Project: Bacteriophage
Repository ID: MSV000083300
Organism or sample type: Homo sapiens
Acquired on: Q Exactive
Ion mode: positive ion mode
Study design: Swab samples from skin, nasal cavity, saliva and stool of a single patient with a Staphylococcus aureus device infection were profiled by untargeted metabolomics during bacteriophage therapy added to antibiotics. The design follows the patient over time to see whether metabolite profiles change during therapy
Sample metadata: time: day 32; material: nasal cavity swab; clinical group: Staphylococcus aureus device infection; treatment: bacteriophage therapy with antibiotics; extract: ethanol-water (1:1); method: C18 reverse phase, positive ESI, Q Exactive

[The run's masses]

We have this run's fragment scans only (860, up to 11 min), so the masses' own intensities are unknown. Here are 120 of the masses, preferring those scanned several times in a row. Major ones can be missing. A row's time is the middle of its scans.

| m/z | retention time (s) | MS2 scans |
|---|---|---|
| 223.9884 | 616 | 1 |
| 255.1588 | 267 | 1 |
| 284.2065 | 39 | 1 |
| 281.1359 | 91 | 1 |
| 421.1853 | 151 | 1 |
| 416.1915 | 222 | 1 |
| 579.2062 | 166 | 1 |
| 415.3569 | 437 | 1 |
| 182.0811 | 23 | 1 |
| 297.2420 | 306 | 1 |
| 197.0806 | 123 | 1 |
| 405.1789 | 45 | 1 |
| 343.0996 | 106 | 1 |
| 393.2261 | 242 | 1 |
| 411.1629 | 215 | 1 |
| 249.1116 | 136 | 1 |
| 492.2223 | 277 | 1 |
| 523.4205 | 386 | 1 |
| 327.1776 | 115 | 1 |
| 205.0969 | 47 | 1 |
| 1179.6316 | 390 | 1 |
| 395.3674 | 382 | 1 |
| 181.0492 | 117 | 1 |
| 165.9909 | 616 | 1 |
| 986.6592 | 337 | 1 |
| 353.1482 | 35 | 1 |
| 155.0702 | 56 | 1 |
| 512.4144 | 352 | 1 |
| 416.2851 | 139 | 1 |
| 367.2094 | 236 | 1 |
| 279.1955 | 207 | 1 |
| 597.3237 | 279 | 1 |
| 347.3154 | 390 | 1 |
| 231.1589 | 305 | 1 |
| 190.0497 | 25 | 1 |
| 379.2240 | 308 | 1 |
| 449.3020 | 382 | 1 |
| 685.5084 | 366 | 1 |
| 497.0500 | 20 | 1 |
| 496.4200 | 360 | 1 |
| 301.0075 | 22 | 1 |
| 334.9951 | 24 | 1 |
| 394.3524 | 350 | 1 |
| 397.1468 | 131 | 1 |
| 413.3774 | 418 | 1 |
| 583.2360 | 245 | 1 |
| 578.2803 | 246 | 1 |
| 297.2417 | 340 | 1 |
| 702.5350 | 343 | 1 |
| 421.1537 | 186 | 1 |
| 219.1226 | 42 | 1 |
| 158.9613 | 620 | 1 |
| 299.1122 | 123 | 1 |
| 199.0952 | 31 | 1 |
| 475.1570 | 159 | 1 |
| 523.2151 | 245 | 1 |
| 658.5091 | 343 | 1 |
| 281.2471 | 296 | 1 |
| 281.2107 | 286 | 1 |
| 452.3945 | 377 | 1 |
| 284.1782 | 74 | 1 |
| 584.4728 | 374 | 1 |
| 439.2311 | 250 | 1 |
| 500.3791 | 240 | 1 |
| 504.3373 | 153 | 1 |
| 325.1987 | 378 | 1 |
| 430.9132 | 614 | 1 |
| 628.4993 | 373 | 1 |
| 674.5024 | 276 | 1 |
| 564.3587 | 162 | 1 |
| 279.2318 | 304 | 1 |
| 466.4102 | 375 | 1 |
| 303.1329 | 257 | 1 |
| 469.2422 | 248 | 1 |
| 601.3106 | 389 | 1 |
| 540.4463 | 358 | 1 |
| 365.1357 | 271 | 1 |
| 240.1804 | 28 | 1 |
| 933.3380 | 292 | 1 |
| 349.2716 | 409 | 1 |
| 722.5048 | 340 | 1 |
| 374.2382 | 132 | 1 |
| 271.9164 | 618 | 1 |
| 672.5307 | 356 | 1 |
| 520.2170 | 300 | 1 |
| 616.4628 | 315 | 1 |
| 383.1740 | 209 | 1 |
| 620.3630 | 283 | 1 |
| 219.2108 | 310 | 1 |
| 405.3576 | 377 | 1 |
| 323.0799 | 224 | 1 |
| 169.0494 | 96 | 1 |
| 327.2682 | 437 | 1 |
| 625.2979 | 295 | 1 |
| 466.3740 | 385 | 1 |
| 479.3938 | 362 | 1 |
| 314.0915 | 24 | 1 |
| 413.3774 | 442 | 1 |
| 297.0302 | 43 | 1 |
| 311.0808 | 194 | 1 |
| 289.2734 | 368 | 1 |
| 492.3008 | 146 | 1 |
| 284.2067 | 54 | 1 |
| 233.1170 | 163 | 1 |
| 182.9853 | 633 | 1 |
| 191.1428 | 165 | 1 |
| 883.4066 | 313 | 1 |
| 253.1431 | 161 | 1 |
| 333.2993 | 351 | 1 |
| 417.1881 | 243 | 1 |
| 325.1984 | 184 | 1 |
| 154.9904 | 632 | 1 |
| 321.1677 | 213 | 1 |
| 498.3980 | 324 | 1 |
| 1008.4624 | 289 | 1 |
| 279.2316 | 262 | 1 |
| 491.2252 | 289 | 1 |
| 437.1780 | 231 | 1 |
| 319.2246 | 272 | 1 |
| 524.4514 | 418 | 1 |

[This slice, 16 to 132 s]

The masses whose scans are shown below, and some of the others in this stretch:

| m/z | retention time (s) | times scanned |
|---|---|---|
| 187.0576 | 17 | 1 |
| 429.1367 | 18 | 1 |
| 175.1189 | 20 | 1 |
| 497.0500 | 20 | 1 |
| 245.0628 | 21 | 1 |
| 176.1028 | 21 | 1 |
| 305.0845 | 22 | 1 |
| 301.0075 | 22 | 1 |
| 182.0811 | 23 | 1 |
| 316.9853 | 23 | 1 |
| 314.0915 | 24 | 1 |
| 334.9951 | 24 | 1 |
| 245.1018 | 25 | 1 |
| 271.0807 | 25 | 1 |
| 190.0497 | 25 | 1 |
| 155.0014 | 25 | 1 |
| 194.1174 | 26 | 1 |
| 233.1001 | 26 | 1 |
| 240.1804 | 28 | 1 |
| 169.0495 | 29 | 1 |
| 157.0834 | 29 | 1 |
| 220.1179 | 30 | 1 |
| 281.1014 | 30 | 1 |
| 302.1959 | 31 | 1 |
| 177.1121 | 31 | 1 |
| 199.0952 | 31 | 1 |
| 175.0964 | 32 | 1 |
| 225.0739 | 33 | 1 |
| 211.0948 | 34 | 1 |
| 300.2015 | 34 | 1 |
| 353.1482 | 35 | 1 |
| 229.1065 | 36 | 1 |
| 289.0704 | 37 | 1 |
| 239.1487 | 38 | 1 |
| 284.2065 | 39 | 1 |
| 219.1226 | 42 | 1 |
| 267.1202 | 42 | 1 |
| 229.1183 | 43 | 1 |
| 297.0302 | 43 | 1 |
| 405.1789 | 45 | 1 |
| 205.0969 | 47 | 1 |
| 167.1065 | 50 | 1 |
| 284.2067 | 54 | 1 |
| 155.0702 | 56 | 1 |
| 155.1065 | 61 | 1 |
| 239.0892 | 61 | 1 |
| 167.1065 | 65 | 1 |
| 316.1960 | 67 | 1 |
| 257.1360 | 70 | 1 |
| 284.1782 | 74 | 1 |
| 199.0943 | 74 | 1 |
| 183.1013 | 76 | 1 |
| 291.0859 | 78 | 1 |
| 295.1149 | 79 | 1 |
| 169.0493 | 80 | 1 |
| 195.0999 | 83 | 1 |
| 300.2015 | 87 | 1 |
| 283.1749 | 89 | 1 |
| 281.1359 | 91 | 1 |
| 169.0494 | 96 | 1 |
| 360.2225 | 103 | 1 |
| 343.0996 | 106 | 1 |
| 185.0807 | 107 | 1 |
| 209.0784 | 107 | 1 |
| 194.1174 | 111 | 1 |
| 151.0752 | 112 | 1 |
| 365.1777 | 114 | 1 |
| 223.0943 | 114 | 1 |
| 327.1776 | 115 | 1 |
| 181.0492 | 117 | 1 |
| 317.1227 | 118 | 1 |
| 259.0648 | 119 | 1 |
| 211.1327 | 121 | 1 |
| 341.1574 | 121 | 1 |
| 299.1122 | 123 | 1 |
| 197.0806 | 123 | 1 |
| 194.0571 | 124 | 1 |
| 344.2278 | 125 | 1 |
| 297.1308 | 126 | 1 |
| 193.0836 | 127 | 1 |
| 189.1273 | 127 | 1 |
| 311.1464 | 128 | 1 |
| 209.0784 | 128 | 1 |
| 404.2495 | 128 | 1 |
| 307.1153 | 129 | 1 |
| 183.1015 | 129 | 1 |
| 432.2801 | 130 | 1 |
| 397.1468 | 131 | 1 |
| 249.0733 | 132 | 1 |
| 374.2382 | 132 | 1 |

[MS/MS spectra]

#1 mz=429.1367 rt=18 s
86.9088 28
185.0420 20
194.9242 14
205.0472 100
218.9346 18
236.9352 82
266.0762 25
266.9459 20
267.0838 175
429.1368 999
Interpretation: Tentatively COc1cc(C(O)C(O)CO)cc(OC)c1OC1OC(CO)C(O)C(O)C1O or a related isomer (C17H26O11, [M+Na]+). (p = 0.63). Likely class: Organooxygen compounds. This scan alone may not settle the call.
Assigned peaks: 429.1368: precursor; 267.0838: C11H16NaO6+; 266.0762: C11H15NaO6+•; 205.0472: C9H10NaO4+; 185.0420: C6H10NaO5+

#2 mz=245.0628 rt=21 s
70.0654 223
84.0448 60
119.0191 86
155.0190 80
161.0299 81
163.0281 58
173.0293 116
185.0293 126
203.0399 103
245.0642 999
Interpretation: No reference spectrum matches. Formula: undetermined. By mass alone: 70.0654 C4H8N+. Possible markers: 70.0654 (proline immonium).

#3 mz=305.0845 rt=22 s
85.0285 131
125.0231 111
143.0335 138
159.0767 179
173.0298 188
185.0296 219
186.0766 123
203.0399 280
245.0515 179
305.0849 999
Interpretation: Ion formula probably C10H18NaO9+. This scan alone may not settle the call. (p = 0.79).
Assigned peaks: 305.0849: precursor; 185.0296: C4H9O8+; 143.0335: C6H7O4+; 125.0231: C6H5O3+; 85.0285: C4H5O2+

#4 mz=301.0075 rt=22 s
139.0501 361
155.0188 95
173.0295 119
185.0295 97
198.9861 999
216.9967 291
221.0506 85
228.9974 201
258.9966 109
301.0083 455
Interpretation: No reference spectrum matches. Formula: undetermined. Precursor loses C2H2O to 258.9966.

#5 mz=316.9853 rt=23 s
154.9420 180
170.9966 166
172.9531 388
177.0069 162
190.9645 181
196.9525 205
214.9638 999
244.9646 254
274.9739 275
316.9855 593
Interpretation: Likely inorganic or metal-containing ion. (p = 0.80)

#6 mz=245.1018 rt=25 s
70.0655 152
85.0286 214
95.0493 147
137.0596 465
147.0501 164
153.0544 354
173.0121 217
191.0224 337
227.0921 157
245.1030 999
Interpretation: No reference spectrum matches. Formula: undetermined. Precursor loses H2O to 227.0921. By mass alone: 153.0544 C8H9O3+, 95.0493 C6H7O+, 85.0286 C4H5O2+, 70.0655 C4H8N+. Possible markers: 70.0655 (proline immonium).

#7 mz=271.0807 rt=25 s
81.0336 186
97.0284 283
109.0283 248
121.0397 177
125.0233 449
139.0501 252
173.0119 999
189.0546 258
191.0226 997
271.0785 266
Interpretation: Ion formula probably C12H15O7+. This ion alone may not settle the call.

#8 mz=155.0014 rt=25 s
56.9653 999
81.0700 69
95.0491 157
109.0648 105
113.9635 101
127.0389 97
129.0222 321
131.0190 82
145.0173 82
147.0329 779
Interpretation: Probably not a sample metabolite as such: calcium adduct ion, CaC5H7O3+. (p = 0.52)

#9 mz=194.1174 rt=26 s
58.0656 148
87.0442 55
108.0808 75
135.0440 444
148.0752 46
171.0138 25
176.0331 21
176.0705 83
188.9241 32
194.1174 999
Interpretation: Likely formula C11H15NO2 ([M+H]+, ion C11H16NO2+). This scan alone may not settle the call. (p = 0.77).
Assigned peaks: 194.1174: precursor; 148.0752: C9H10NO+ loss of C2H6O; 135.0440: C8H7O2+ loss of C3H9N; 108.0808: C7H10N+ loss of C4H6O2; 87.0442: C4H7O2+; 58.0656: C3H8N+

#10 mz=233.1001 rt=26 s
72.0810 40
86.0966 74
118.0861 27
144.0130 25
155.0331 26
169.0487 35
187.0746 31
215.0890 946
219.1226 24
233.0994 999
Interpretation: Ion formula probably C8H18NaO6+. This scan alone may not settle the call. (p = 0.81).
Assigned peaks: 233.0994: precursor; 215.0890: C8H16NaO5+ loss of H2O

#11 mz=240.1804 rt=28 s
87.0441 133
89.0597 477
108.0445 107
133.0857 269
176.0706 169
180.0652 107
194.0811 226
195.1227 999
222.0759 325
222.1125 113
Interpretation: Likely formula C10H22O5 ([M+NH4]+, ion C10H26NO5+). (p = 0.88). Likely class: Organooxygen compounds. This scan alone may not settle the call.
Ranked candidates for C10H22O5 [M+NH4]+: 3,6,9,12-Tetraoxatetradecan-1-ol, CCOCCOCCOCCOCCO, p=0.39; something else, p=0.61
Assigned peaks: 195.1227: C8H19O5+ loss of C2H7N; 89.0597: C4H9O2+; 87.0441: C4H7O2+

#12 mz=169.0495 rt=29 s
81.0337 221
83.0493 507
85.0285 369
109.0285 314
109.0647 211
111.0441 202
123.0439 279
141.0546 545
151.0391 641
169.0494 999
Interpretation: The ion at 85.0285 would be the monomer if this is a proton-bound dimer. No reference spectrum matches. Formula: undetermined. Precursor loses H2O to 151.0391, CO to 141.0546, C2H4O2 to 109.0285, C3H2O3 to 83.0493. By mass alone: 141.0546 C7H9O3+, 123.0439 C7H7O2+, 111.0441 C6H7O2+, 109.0647 C7H9O+, 109.0285 C6H5O2+, 85.0285 C4H5O2+, 83.0493 C5H7O+, 81.0337 C5H5O+.

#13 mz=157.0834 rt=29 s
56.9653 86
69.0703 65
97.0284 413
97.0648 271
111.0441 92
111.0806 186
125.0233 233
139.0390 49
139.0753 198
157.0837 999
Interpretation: Ion formula probably C6H14NaO3+. This spectrum alone may not be enough to confirm it.

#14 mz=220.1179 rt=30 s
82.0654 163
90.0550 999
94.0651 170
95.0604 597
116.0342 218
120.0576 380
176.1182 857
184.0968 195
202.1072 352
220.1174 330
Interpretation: [M+H]+ of C9H17NO5, probably pantothenic acid, CC(C)(CO)C(O)C(=O)NCCC(=O)O. (p = 0.90).
Ranked candidates for C9H17NO5 [M+H]+: pantothenic acid, CC(C)(CO)C(O)C(=O)NCCC(=O)O, p=0.90; something else, p=0.10
Assigned peaks: 220.1174: precursor; 202.1072: C9H16NO4+ loss of H2O; 184.0968: C9H14NO3+ loss of 2 H2O; 120.0576: C8H8O+•; 116.0342: C4H6NO3+ from *C(=O)NCCC(=O)O; 94.0651: C6H8N+; 90.0550: C3H8NO2+; 82.0654: C5H8N+

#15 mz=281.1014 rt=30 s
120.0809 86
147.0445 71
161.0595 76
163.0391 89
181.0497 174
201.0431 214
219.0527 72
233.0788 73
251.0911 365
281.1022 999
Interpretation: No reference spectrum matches. Formula: undetermined. Precursor loses CH2O to 251.0911. By mass alone: 120.0809 C8H10N+. Possible markers: 120.0809 (phenylalanine immonium).

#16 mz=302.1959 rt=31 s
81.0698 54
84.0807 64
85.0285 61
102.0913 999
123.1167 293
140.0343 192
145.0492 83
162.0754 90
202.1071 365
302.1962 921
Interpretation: Tentatively CC1(C)CC(OC(=O)CCC(=O)O)CC(C)(C)N1CCO or a related isomer (C15H27NO5, [M+H]+). (p = 0.50).
Assigned peaks: 302.1962: precursor; 202.1071: C9H16NO4+; 162.0754: C6H12NO4+; 145.0492: C6H9O4+; 140.0343: C6H6NO3+; 123.1167: C9H15+; 102.0913: C5H12NO+; 85.0285: C4H5O2+; 84.0807: C5H10N+; 81.0698: C6H9+

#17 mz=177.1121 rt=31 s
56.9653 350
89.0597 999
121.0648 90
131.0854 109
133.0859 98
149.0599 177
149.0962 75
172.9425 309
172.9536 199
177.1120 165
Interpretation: The ion is C8H17O4+.

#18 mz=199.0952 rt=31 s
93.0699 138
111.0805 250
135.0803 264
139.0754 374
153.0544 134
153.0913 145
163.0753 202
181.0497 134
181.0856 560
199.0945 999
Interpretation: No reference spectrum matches. Formula: undetermined. Precursor loses H2O to 181.0856, 2 H2O to 163.0753, C2H4O2 to 139.0754, CH2O2 + H2O to 135.0803. By mass alone: 153.0913 C9H13O2+, 153.0544 C8H9O3+, 139.0754 C8H11O2+, 135.0803 C9H11O+, 111.0805 C7H11O+, 93.0699 C7H9+.

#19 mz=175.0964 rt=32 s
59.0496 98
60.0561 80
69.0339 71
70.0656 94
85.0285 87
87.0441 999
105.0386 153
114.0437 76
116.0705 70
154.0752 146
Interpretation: Likely formula C8H14O4 ([M+H]+, ion C8H15O4+). (p = 0.85).
Assigned peaks: 87.0441: C4H7O2+ loss of C4H8O2; 85.0285: C4H5O2+ loss of C4H10O2; 69.0339: C4H5O+; 59.0496: C3H7O+

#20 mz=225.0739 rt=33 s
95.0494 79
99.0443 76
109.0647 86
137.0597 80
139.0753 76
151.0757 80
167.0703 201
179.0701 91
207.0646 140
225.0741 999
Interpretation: Ion formula probably C9H14NaO5+. This ion alone may not settle the call. (p = 0.73).
Assigned peaks: 225.0741: precursor; 167.0703: C9H11O3+; 151.0757: C9H11O2+; 139.0753: C8H11O2+ loss of CH3NaO3; 137.0597: C8H9O2+; 109.0647: C7H9O+; 99.0443: C5H7O2+; 95.0494: C6H7O+

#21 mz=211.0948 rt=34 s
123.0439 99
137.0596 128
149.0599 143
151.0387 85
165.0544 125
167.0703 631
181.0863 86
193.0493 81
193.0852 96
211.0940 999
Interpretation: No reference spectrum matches. Formula: undetermined. Precursor loses H2O to 193.0852. By mass alone: 167.0703 C9H11O3+, 123.0439 C7H7O2+.

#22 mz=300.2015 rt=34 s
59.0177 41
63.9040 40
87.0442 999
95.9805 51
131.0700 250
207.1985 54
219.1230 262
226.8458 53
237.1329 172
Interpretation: [M+NH4]+ of C12H26O7; best candidate, uncertain: Hexaethylene glycol, OCCOCCOCCOCCOCCOCCO. (p = 0.60).
Ranked candidates for C12H26O7 [M+NH4]+: Hexaethylene glycol, OCCOCCOCCOCCOCCOCCO, p=0.60; something else, p=0.40
Assigned peaks: 237.1329: C10H21O6+; 219.1230: C10H19O5+; 131.0700: C6H11O3+; 87.0442: C4H7O2+

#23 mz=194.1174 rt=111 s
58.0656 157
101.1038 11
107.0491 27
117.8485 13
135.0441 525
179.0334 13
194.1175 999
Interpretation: Likely formula C11H16NO2 ([M]+, ion C11H16NO2+). (p = 0.88).
Ranked candidates for C11H16NO2 [M]+: (4-carboxyphenyl)methyl-trimethylazanium, C[N+](C)(C)Cc1ccc(C(=O)O)cc1, p=0.52; (3-carboxyphenyl)methyl-trimethylazanium, C[N+](C)(C)Cc1cccc(C(=O)O)c1, p=0.06; something else, p=0.42
Assigned peaks: 194.1175: precursor; 135.0441: C8H7O2+ loss of C3H9N; 107.0491: C7H7O+ loss of C4H9NO; 58.0656: C3H8N+

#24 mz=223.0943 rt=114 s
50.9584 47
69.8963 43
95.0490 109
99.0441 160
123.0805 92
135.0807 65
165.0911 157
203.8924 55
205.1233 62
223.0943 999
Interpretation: Ion formula probably C10H16NaO4+. This scan alone may not settle the call. (p = 0.87).
Assigned peaks: 223.0943: precursor; 165.0911: C10H13O2+; 135.0807: C9H11O+; 123.0805: C8H11O+; 99.0441: C5H7O2+; 95.0490: C6H7O+

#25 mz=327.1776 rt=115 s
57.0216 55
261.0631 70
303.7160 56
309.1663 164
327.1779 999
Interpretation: The ion is C15H28NaO6+. This scan alone may not settle the call.

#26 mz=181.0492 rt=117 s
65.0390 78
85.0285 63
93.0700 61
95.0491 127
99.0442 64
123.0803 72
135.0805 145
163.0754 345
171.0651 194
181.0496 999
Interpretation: The ion is C9H9O4+.

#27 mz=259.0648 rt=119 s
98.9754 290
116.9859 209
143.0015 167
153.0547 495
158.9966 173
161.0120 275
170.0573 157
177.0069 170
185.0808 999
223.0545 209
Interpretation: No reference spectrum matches. Formula: undetermined. By mass alone: 153.0547 C8H9O3+.

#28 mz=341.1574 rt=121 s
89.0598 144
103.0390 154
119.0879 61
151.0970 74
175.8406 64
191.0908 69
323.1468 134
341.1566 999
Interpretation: Ion formula probably C15H26NaO7+. This scan alone may not settle the call. (p = 0.64).
Assigned peaks: 341.1566: precursor; 323.1468: C15H24NaO6+ loss of H2O; 191.0908: C8H15O5+; 151.0970: C6H15O4+; 103.0390: C4H7O3+; 89.0598: C4H9O2+

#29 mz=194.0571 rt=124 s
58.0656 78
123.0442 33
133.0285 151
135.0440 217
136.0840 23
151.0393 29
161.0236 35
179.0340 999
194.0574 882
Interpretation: Probably not a sample metabolite as such: calcium adduct ion, CaC4H14N2O4+. (p = 0.63)

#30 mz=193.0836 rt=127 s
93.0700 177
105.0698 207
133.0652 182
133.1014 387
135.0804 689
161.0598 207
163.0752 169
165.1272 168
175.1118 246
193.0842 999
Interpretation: Likely formula C9H14O3 ([M+Na]+, ion C9H14NaO3+). (p = 0.71).
Assigned peaks: 193.0842: precursor; 135.0804: C9H11O+; 133.0652: C9H9O+; 105.0698: C8H9+; 93.0700: C7H9+

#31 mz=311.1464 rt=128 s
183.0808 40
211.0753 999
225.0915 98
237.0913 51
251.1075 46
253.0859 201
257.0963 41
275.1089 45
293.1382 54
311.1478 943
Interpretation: The ion is C14H24NaO6+. This scan alone may not settle the call. Some main peaks are unassigned, so the spectrum may be mixed.

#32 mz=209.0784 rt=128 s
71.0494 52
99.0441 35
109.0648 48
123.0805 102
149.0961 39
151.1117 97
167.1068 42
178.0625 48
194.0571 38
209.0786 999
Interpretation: The ion is C9H14NaO4+. This ion alone may not settle the call.

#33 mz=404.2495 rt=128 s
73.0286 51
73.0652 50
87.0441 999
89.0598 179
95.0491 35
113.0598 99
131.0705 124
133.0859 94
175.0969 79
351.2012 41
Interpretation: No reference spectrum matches. Formula: undetermined. By mass alone: 133.0859 C6H13O3+, 131.0705 C6H11O3+, 113.0598 C6H9O2+, 89.0598 C4H9O2+, 87.0441 C4H7O2+, 73.0652 C4H9O+, 73.0286 C3H5O2+. Possible markers: 89.0598 (polyethylene glycol unit).

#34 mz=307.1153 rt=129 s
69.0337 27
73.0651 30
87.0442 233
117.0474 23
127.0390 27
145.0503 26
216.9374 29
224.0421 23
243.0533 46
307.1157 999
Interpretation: Ion formula probably C14H20NaO6+. (p = 0.77).
Ranked candidates for C14H20O6 [M+Na]+: Aspinolide B, CC=CC(=O)OC1C=CC(O)C(O)CCC(=O)OC1C, p=0.22; C=CC(=O)C1OC2OC(C)(C)OC2C2OC(C)(C)OC12, p=0.05; something else, p=0.73
Assigned peaks: 307.1157: precursor; 145.0503: C6H9O4+; 127.0390: C6H7O3+; 87.0442: C4H7O2+; 73.0651: C4H9O+; 69.0337: C4H5O+

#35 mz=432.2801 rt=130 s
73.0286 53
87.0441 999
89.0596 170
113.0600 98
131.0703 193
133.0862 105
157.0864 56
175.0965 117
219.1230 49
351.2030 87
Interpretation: [M+NH4]+ of C18H38O10, probably Nonaethylene glycol, OCCOCCOCCOCCOCCOCCOCCOCCOCCO. (p = 0.78). Likely class: Organooxygen compounds.
Ranked candidates for C18H38O10 [M+NH4]+: Nonaethylene glycol, OCCOCCOCCOCCOCCOCCOCCOCCOCCO, p=0.78; something else, p=0.22
Assigned peaks: 219.1230: C10H19O5+; 175.0965: C8H15O4+; 157.0864: C8H13O3+; 133.0862: C6H13O3+ from *CCOCCOCCO; 131.0703: C6H11O3+; 113.0600: C6H9O2+; 89.0596: C4H9O2+ from *CCOCCO; 87.0441: C4H7O2+; 73.0286: C3H5O2+

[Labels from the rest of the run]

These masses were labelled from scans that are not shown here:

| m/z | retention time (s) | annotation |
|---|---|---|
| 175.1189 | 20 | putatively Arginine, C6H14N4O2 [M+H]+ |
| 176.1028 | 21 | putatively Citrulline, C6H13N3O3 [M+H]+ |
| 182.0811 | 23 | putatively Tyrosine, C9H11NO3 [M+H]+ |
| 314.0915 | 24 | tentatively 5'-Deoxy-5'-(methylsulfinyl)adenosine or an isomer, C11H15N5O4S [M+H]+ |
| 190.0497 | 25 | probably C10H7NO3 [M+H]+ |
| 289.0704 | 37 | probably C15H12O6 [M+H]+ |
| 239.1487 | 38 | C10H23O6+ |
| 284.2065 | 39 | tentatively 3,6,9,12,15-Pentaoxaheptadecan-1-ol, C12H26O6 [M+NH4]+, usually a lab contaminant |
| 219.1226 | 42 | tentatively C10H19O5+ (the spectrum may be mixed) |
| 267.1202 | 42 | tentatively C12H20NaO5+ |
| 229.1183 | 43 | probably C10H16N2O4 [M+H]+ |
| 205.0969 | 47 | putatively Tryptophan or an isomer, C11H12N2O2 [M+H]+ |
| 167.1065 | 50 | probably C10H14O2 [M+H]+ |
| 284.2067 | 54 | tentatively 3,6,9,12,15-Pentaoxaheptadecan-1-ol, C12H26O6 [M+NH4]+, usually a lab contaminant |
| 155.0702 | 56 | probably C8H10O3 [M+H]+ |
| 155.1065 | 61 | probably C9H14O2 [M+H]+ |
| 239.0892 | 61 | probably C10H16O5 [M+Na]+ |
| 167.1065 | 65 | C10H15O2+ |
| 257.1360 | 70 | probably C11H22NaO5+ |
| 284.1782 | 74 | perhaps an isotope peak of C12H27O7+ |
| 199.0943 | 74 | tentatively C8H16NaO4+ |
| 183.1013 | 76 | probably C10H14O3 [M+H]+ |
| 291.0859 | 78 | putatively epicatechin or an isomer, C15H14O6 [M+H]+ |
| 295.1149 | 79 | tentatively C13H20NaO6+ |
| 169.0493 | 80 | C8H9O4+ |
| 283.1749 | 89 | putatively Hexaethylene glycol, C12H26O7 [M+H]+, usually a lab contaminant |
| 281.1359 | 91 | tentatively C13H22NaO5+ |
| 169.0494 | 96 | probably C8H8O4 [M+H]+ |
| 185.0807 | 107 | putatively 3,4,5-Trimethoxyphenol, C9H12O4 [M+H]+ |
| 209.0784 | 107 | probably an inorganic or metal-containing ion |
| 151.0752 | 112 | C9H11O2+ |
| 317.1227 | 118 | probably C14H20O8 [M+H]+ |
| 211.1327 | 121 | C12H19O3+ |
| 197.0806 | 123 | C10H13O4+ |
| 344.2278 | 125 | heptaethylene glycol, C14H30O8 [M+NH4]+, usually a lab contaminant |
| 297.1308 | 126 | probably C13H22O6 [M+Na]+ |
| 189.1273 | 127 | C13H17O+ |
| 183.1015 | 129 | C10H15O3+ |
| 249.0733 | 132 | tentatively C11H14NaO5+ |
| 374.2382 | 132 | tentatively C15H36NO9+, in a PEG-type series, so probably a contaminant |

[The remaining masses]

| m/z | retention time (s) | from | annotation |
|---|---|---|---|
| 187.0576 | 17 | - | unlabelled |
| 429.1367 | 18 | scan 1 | tentatively COc1cc(C(O)C(O)CO)cc(OC)c1OC1OC(CO)C(O)C(O)C1O or an isomer, C17H26O11 [M+Na]+ |
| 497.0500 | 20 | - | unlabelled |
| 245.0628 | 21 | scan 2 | unlabelled |
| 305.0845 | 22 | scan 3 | tentatively C10H18NaO9+ |
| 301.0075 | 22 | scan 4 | unlabelled |
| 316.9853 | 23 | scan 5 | probably an inorganic or metal-containing ion |
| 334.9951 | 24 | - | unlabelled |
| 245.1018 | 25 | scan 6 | unlabelled |
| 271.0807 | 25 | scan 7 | tentatively C12H15O7+ |
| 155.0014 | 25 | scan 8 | probably a calcium adduct ion |
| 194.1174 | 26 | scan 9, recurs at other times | probably C11H15NO2 [M+H]+ (perhaps background, or a peak's tail) |
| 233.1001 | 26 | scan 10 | tentatively C8H18NaO6+ |
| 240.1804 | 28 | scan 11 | probably C10H22O5 [M+NH4]+ |
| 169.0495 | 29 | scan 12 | unlabelled |
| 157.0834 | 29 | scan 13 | tentatively C6H14NaO3+ |
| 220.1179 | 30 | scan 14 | likely pantothenic acid, C9H17NO5 [M+H]+ |
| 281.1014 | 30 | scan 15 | unlabelled |
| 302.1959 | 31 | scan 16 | tentatively CC1(C)CC(OC(=O)CCC(=O)O)CC(C)(C)N1CCO or an isomer, C15H27NO5 [M+H]+, usually a lab contaminant |
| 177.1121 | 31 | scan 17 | probably C8H17O4+ |
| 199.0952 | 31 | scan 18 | unlabelled |
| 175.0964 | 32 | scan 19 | probably C8H14O4 [M+H]+ |
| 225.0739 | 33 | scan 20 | tentatively C9H14NaO5+ |
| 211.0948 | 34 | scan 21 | unlabelled |
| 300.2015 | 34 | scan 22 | tentatively Hexaethylene glycol, C12H26O7 [M+NH4]+, usually a lab contaminant |
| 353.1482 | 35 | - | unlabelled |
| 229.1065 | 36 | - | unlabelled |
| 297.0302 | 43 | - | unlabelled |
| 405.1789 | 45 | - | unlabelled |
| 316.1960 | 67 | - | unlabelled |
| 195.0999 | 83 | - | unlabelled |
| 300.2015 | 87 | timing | probably [M+NH4]+ of the molecule that gives 283.1749 (putatively Hexaethylene glycol), usually a lab contaminant |
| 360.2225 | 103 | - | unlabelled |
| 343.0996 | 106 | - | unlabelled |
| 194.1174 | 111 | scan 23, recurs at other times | probably C11H16NO2 [M]+ (perhaps background, or a peak's tail) |
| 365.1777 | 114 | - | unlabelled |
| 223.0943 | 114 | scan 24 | tentatively C10H16NaO4+ |
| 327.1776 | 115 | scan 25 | probably C15H28NaO6+ |
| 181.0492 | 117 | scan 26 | probably C9H9O4+ |
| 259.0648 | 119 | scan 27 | unlabelled |
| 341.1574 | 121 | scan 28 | tentatively C15H26NaO7+ |
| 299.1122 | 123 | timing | probably [M+H-H2O]+ of the molecule that gives 317.1227 (C14H20O8) |
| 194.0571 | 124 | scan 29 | probably a calcium adduct ion |
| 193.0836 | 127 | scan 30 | probably C9H14O3 [M+Na]+ |
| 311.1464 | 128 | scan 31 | probably C14H24NaO6+ (the spectrum may be mixed) |
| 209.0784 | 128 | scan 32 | probably C9H14NaO4+ |
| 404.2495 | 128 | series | likely a PEG-type polymer or detergent, in a series 44.026 Da apart in neutral mass |
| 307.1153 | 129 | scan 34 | tentatively C14H20NaO6+ |
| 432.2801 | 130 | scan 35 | likely Nonaethylene glycol, C18H38O10 [M+NH4]+, usually a lab contaminant |
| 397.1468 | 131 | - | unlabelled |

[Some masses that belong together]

- At 89 s, 2 masses probably come from one molecule, putatively Hexaethylene glycol (C12H26O7), usually a lab contaminant: 283.1749 [M+H]+ and 300.2015 [M+NH4]+.
- At 118 s, 2 masses probably come from one molecule, C14H20O8: 317.1227 [M+H]+ and 299.1122 [M+H-H2O]+.